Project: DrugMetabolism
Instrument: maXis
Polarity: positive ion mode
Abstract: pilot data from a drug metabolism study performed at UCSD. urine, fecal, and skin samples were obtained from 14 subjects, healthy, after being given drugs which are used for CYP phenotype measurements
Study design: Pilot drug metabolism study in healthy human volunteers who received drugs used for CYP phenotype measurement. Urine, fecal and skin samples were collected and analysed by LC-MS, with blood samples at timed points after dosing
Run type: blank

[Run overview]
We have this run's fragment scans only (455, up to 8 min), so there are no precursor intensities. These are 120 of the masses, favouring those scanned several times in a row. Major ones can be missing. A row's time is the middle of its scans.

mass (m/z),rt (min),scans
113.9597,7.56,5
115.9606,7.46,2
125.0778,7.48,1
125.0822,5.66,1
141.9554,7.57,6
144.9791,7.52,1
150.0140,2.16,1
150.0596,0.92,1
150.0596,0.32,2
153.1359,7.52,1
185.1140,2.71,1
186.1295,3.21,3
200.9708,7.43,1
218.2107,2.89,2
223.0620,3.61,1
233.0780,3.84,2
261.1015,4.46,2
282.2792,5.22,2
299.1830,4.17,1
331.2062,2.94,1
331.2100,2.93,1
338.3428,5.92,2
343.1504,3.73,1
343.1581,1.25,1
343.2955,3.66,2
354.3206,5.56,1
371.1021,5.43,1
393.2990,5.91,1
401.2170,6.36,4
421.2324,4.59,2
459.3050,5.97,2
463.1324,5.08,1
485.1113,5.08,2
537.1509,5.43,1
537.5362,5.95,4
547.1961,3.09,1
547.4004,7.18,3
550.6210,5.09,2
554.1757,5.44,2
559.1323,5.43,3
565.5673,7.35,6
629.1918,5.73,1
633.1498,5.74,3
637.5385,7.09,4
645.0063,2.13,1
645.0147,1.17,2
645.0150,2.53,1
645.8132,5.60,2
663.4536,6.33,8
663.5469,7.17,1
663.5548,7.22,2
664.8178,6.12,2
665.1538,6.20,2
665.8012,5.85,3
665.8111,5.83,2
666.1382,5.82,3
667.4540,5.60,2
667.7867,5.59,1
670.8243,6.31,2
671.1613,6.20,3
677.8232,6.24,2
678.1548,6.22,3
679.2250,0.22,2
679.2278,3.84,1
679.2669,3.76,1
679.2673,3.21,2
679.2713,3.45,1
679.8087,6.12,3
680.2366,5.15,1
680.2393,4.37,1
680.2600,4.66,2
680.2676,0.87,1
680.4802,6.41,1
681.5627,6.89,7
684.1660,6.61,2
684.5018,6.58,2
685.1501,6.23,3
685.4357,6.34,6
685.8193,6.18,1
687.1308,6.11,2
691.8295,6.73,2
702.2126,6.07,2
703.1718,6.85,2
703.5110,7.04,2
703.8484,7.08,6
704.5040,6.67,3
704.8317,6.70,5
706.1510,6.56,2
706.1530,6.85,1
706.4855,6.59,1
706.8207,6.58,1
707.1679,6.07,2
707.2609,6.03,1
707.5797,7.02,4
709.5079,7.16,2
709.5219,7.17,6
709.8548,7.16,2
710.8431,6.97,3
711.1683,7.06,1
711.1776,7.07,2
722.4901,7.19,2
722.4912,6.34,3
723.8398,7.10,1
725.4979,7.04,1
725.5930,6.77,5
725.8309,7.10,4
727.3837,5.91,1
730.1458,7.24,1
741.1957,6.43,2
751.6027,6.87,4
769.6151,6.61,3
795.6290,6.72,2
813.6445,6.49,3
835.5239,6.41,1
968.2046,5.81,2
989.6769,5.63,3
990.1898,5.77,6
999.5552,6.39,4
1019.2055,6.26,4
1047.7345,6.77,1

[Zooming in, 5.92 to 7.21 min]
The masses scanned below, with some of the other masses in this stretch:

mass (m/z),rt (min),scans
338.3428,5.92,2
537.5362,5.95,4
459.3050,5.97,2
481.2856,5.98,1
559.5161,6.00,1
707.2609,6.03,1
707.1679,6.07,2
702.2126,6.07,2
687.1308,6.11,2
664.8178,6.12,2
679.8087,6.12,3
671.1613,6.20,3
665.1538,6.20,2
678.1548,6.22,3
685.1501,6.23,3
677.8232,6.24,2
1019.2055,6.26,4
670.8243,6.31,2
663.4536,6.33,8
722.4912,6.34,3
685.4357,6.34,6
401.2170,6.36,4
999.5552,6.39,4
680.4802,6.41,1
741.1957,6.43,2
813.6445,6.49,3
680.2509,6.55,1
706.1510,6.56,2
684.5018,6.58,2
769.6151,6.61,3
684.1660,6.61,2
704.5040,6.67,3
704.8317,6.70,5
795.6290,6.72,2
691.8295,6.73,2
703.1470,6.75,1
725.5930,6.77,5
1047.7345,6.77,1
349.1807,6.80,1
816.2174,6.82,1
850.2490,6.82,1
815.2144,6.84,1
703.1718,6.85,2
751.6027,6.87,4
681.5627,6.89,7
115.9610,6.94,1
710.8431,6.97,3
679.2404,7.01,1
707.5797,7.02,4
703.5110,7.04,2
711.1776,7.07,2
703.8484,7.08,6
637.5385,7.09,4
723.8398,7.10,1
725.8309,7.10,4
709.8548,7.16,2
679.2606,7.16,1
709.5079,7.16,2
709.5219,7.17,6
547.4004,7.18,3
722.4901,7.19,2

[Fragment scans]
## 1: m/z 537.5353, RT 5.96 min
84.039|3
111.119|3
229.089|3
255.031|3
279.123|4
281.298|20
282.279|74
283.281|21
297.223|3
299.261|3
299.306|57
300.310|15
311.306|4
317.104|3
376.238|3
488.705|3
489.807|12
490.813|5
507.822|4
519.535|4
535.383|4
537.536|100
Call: Tentatively N-[2-(hexadecanoylamino)ethyl]hexadecanamide, CCCCCCCCCCCCCCCC(=O)NCCNC(=O)CCCCCCCCCCCCCCC or a related isomer (C34H68N2O2, [M+H]+). A better scan would help confirm this.
Peak formulas, by exact mass: m/z 537.536 C34H69N2O2+ precursor; m/z 311.306 C19H39N2O+; m/z 299.306 C18H39N2O+; m/z 282.279 C18H36NO+

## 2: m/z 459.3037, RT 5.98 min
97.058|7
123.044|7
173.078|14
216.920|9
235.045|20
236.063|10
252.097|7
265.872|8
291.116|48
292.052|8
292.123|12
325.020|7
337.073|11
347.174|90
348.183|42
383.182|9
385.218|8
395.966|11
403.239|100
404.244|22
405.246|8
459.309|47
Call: Ion C28H44O3P+, likely [M+H]+ of C28H43O3P; structure open. Class: Benzene and substituted derivatives.
Peak formulas, by exact mass: m/z 403.239 C24H36O3P+; m/z 347.174 C20H28O3P+; m/z 291.116 C16H20O3P+
Chance of each structure for C28H43O3P [M+H]+: bis(2,4-ditert-butylphenyl) hydrogen phosphite, CC(C)(C)c1ccc(OP(O)Oc2ccc(C(C)(C)C)cc2C(C)(C)C)c(C(C)(C)C)c1 (53%); bis(2,6-ditert-butylphenyl) hydrogen phosphite, CC(C)(C)c1cccc(C(C)(C)C)c1OP(O)Oc1c(C(C)(C)C)cccc1C(C)(C)C (3%); not listed (44%)

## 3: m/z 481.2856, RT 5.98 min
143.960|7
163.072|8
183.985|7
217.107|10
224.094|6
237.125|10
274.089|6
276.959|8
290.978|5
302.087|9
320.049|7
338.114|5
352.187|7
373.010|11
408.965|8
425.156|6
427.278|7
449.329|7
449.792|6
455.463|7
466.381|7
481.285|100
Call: Elutes with scan 2, and the two masses fit one molecule, C28H43O3P, as [M+H]+ there and [M+Na]+ here. So this ion is probably C28H43NaO3P+.

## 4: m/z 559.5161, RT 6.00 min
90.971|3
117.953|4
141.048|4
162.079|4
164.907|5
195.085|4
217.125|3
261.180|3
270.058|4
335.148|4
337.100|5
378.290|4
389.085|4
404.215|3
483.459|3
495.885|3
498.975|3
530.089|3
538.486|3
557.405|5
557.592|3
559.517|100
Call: Appears at about the same time as scan 1, and the two masses fit one molecule, C34H68N2O2, as [M+H]+ there and [M+Na]+ here. So this ion is probably C34H68N2NaO2+.

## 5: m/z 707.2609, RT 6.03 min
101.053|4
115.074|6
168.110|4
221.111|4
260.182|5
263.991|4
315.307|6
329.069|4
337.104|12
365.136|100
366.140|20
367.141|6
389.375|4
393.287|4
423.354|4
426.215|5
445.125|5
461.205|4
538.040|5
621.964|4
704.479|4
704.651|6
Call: No annotation.

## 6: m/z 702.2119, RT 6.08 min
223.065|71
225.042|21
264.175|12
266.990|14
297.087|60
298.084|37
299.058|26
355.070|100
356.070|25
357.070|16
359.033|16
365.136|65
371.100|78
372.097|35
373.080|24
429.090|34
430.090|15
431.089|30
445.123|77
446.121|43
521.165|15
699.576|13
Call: Likely siloxane background ion. A better scan would help confirm this.

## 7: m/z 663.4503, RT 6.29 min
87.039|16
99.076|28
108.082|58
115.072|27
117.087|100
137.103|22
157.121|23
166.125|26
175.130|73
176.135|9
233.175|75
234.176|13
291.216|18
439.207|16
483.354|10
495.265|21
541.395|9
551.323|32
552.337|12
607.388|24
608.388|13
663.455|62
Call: Composition C42H64O4P+; not identified further. A better scan would help confirm this. Much of the strong signal is not assigned to this ion.

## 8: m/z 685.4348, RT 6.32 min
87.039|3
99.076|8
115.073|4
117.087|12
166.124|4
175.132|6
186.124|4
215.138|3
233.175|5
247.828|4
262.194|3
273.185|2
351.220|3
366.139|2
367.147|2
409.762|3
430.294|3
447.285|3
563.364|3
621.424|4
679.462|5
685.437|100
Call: Composition C42H63NaO4P+; not identified further. Another ion of the same compound would help confirm this.

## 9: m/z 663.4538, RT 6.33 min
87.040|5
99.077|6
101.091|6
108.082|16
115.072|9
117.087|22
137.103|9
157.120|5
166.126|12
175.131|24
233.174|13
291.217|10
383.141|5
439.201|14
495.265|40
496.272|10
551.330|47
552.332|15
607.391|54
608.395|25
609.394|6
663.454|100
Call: C42H63O4P, [M+H]+: Tris(2,4-di-tert-butylphenyl)phosphate or an isomer (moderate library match). CC(C)(C)c1ccc(OP(=O)(Oc2ccc(C(C)(C)C)cc2C(C)(C)C)Oc2ccc(C(C)(C)C)cc2C(C)(C)C)c(C(C)(C)C)c1.
Peak formulas, by exact mass: m/z 663.454 C42H64O4P+ precursor; m/z 607.391 C38H56O4P+; m/z 551.330 C34H48O4P+; m/z 495.265 C30H40O4P+; m/z 439.201 C26H32O4P+; m/z 383.141 C22H24O4P+

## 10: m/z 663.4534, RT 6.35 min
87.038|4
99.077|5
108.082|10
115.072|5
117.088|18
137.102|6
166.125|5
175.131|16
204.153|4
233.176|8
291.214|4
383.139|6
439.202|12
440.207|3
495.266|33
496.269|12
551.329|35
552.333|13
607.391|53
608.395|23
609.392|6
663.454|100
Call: Formula C42H63O4P, ion [M+H]+. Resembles Tris(2,4-di-tert-butylphenyl)phosphate (CC(C)(C)c1ccc(OP(=O)(Oc2ccc(C(C)(C)C)cc2C(C)(C)C)Oc2ccc(C(C)(C)C)cc2C(C)(C)C)c(C(C)(C)C)c1) but not peak for peak; possibly an isomer. (Organic phosphoric acids and derivatives).
Peak formulas, by exact mass: m/z 663.454 C42H64O4P+ precursor; m/z 607.391 C38H56O4P+; m/z 551.329 C34H48O4P+; m/z 495.266 C30H40O4P+; m/z 439.202 C26H32O4P+; m/z 383.139 C22H24O4P+

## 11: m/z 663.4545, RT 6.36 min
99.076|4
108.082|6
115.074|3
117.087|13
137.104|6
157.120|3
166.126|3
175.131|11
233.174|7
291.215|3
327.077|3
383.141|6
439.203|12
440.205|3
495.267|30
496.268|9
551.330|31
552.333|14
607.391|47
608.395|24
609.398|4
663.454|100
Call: Formula C42H63O4P, ion [M+H]+. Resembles Tris(2,4-di-tert-butylphenyl)phosphate (CC(C)(C)c1ccc(OP(=O)(Oc2ccc(C(C)(C)C)cc2C(C)(C)C)Oc2ccc(C(C)(C)C)cc2C(C)(C)C)c(C(C)(C)C)c1) but not peak for peak; possibly an isomer.
Peak formulas, by exact mass: m/z 663.454 C42H64O4P+ precursor; m/z 607.391 C38H56O4P+; m/z 551.330 C34H48O4P+; m/z 495.267 C30H40O4P+; m/z 439.203 C26H32O4P+; m/z 383.141 C22H24O4P+

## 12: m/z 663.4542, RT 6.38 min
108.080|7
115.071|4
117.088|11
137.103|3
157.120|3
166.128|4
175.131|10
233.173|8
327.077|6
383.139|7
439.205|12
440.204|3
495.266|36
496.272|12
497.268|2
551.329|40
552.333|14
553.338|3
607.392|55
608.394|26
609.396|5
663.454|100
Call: [M+H]+ of C42H63O4P. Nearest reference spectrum Tris(2,4-di-tert-butylphenyl)phosphate, CC(C)(C)c1ccc(OP(=O)(Oc2ccc(C(C)(C)C)cc2C(C)(C)C)Oc2ccc(C(C)(C)C)cc2C(C)(C)C)c(C(C)(C)C)c1; the fit is partial, so an isomer is as likely. Compound class: Organic acids and derivatives / Organic phosphoric acids and derivatives.
Peak formulas, by exact mass: m/z 663.454 C42H64O4P+ precursor; m/z 607.392 C38H56O4P+; m/z 551.329 C34H48O4P+; m/z 495.266 C30H40O4P+; m/z 439.205 C26H32O4P+; m/z 383.139 C22H24O4P+

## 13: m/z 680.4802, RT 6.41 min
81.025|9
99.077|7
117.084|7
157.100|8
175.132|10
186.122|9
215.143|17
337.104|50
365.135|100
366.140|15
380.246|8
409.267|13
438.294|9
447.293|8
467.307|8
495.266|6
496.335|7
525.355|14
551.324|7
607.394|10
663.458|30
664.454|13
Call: Appears at about the same time as scan 9, and the two masses fit one molecule, C42H63O4P, as [M+H]+ there and [M+NH4]+ here. The ion is then C42H67NO4P+.

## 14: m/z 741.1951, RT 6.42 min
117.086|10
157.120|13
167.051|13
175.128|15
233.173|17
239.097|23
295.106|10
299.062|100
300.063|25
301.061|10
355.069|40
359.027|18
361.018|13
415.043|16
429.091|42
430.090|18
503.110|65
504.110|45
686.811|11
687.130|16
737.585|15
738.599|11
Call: Likely siloxane background ion.

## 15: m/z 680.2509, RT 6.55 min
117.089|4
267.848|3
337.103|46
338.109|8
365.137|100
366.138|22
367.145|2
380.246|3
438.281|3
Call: Tentative formulas, best first: C39H38NO10+ 0.22; C30H43NNaO15+ 0.10; C32H42NO15+ 0.09.

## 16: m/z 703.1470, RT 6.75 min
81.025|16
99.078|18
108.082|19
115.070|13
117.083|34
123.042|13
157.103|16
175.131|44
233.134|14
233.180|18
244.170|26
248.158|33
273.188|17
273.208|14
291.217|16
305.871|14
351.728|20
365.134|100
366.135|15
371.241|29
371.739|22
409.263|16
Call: Ion C30H35BrF3N2O9+; neutral C30H34BrF3N2O9, RDBE 13; structure open.
Peak formulas, by exact mass: m/z 291.217 C15H31O5+; m/z 233.180 C12H23F2N2+; m/z 175.131 C9H19O3+; m/z 157.103 C9H14FO+; m/z 117.083 C5H10FN2+; m/z 108.082 C4H11FNO+

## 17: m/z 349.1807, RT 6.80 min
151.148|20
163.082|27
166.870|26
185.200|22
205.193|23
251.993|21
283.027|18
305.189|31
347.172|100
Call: Neutral losses: CO2 to 305.189. Low-mass fragments fit 151.148 C11H19+.

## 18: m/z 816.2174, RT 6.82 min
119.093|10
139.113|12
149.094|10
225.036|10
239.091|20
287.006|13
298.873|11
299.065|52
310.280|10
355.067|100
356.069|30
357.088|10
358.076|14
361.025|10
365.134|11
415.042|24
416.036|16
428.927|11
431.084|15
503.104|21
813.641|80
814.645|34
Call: Likely siloxane background ion. A better scan would help confirm this.

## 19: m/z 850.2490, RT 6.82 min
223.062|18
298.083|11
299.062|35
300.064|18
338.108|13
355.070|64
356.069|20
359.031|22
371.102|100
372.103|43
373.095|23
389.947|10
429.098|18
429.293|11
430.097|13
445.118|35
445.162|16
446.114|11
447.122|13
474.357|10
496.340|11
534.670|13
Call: Likely siloxane background ion. A better scan would help confirm this.

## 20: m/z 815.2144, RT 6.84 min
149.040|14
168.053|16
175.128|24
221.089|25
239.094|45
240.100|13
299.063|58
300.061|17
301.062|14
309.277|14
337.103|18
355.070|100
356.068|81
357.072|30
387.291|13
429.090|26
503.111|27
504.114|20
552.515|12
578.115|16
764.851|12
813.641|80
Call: Likely siloxane background ion. A better scan would help confirm this.

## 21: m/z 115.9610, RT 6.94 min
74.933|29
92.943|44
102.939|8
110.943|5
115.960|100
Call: Likely inorganic or metal-containing ion.

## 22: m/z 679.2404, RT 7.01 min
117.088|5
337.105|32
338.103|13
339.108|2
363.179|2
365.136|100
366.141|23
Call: Unknown.

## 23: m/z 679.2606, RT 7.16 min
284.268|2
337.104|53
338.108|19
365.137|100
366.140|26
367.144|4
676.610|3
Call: Tentative formulas, best first: C33H43O15+ 0.42.

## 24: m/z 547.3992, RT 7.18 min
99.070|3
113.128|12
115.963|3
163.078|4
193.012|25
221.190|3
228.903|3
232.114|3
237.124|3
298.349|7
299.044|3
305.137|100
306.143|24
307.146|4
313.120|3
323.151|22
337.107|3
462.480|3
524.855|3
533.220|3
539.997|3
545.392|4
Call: Tentatively Tris(2-ethylhexyl)trimellitate, CCCCC(CC)COC(=O)c1ccc(C(=O)OCC(CC)CCCC)c(C(=O)OCC(CC)CCCC)c1 or a related isomer (C33H54O6, [M+H]+). A better scan would help confirm this.
Peak formulas, by exact mass: m/z 305.137 C17H21O5+; m/z 193.012 C9H5O5+
Chance of each structure for C33H54O6 [M+H]+: Tris(2-ethylhexyl)trimellitate, CCCCC(CC)COC(=O)c1ccc(C(=O)OCC(CC)CCCC)c(C(=O)OCC(CC)CCCC)c1 (34%); trioctyl benzene-1,2,4-tricarboxylate, CCCCCCCCOC(=O)c1ccc(C(=O)OCCCCCCCC)c(C(=O)OCCCCCCCC)c1 (15%); CCCCCC(C)COC(=O)c1ccc(C(=O)OCCC(C)CCCC)c(C(=O)OCCCCC(C)CC)c1 (4%); tris(2-methylheptyl) benzene-1,2,4-tricarboxylate, CCCCCC(C)COC(=O)c1ccc(C(=O)OCC(C)CCCCC)c(C(=O)OCC(C)CCCCC)c1 (4%); trioctan-2-yl benzene-1,2,4-tricarboxylate, CCCCCCC(C)OC(=O)c1ccc(C(=O)OC(C)CCCCCC)c(C(=O)OC(C)CCCCCC)c1 (3%); not listed (40%)

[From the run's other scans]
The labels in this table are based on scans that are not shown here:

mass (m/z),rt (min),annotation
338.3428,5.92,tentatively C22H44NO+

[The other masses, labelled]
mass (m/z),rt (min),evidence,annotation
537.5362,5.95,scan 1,"tentatively N-[2-(hexadecanoylamino)ethyl]hexadecanamide or an isomer, C34H68N2O2 [M+H]+, usually a lab contaminant"
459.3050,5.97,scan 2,probably C28H43O3P [M+H]+
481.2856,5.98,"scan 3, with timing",probably [M+Na]+ of the molecule that gives 459.3050 (C28H43O3P)
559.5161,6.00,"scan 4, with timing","probably [M+Na]+ of the molecule that gives 537.5362 (tentatively N-[2-(hexadecanoylamino)ethyl]hexadecanamide or an isomer), usually a lab contaminant"
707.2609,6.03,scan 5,unknown
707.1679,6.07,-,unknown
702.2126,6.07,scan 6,probably a siloxane background ion
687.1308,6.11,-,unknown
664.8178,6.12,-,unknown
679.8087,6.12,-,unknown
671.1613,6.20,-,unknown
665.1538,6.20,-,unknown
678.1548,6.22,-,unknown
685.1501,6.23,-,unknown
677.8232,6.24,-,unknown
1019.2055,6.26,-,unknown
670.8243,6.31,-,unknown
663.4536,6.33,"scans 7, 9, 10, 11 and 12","tentatively Tris(2,4-di-tert-butylphenyl)phosphate or an isomer, C42H63O4P [M+H]+, usually a lab contaminant"
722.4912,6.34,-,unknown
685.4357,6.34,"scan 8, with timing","probably [M+Na]+ of the molecule that gives 663.4536 (tentatively Tris(2,4-di-tert-butylphenyl)phosphate or an isomer), usually a lab contaminant"
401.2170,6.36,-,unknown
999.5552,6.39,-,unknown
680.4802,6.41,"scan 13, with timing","probably [M+NH4]+ of the molecule that gives 663.4536 (tentatively Tris(2,4-di-tert-butylphenyl)phosphate or an isomer), usually a lab contaminant"
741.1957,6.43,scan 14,probably a siloxane background ion
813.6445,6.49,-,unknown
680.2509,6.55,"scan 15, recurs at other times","unknown (perhaps background, or a peak's tail)"
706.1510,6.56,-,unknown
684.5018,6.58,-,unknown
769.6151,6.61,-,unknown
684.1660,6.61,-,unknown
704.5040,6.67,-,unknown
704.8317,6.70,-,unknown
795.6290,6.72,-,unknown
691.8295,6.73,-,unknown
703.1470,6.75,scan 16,C30H35BrF3N2O9+
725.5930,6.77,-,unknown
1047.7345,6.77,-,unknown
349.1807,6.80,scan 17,unknown
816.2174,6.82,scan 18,probably a siloxane background ion
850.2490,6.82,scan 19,probably a siloxane background ion
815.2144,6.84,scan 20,probably a siloxane background ion
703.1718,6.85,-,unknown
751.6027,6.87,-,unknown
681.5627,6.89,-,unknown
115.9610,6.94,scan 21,probably an inorganic or metal-containing ion
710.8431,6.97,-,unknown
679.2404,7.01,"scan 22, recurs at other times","unknown (perhaps background, or a peak's tail)"
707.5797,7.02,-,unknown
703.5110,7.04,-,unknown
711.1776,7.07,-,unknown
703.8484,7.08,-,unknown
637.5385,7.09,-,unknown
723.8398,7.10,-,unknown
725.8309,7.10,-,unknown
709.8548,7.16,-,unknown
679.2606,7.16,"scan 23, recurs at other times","unknown (perhaps background, or a peak's tail)"
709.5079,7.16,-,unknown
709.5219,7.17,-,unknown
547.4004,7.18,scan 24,"tentatively Tris(2-ethylhexyl)trimellitate or an isomer, C33H54O6 [M+H]+, usually a lab contaminant"
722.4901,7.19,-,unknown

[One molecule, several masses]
- At 5.95 min, 2 masses probably come from one molecule, tentatively N-[2-(hexadecanoylamino)ethyl]hexadecanamide or an isomer (C34H68N2O2), usually a lab contaminant: 537.5362 [M+H]+ and 559.5161 [M+Na]+.
- At 5.97 min, 2 masses probably come from one molecule, C28H43O3P: 459.3050 [M+H]+ and 481.2856 [M+Na]+.
- At 6.33 min, 3 masses probably come from one molecule, tentatively Tris(2,4-di-tert-butylphenyl)phosphate or an isomer (C42H63O4P), usually a lab contaminant: 663.4536 [M+H]+, 685.4357 [M+Na]+ and 680.4802 [M+NH4]+.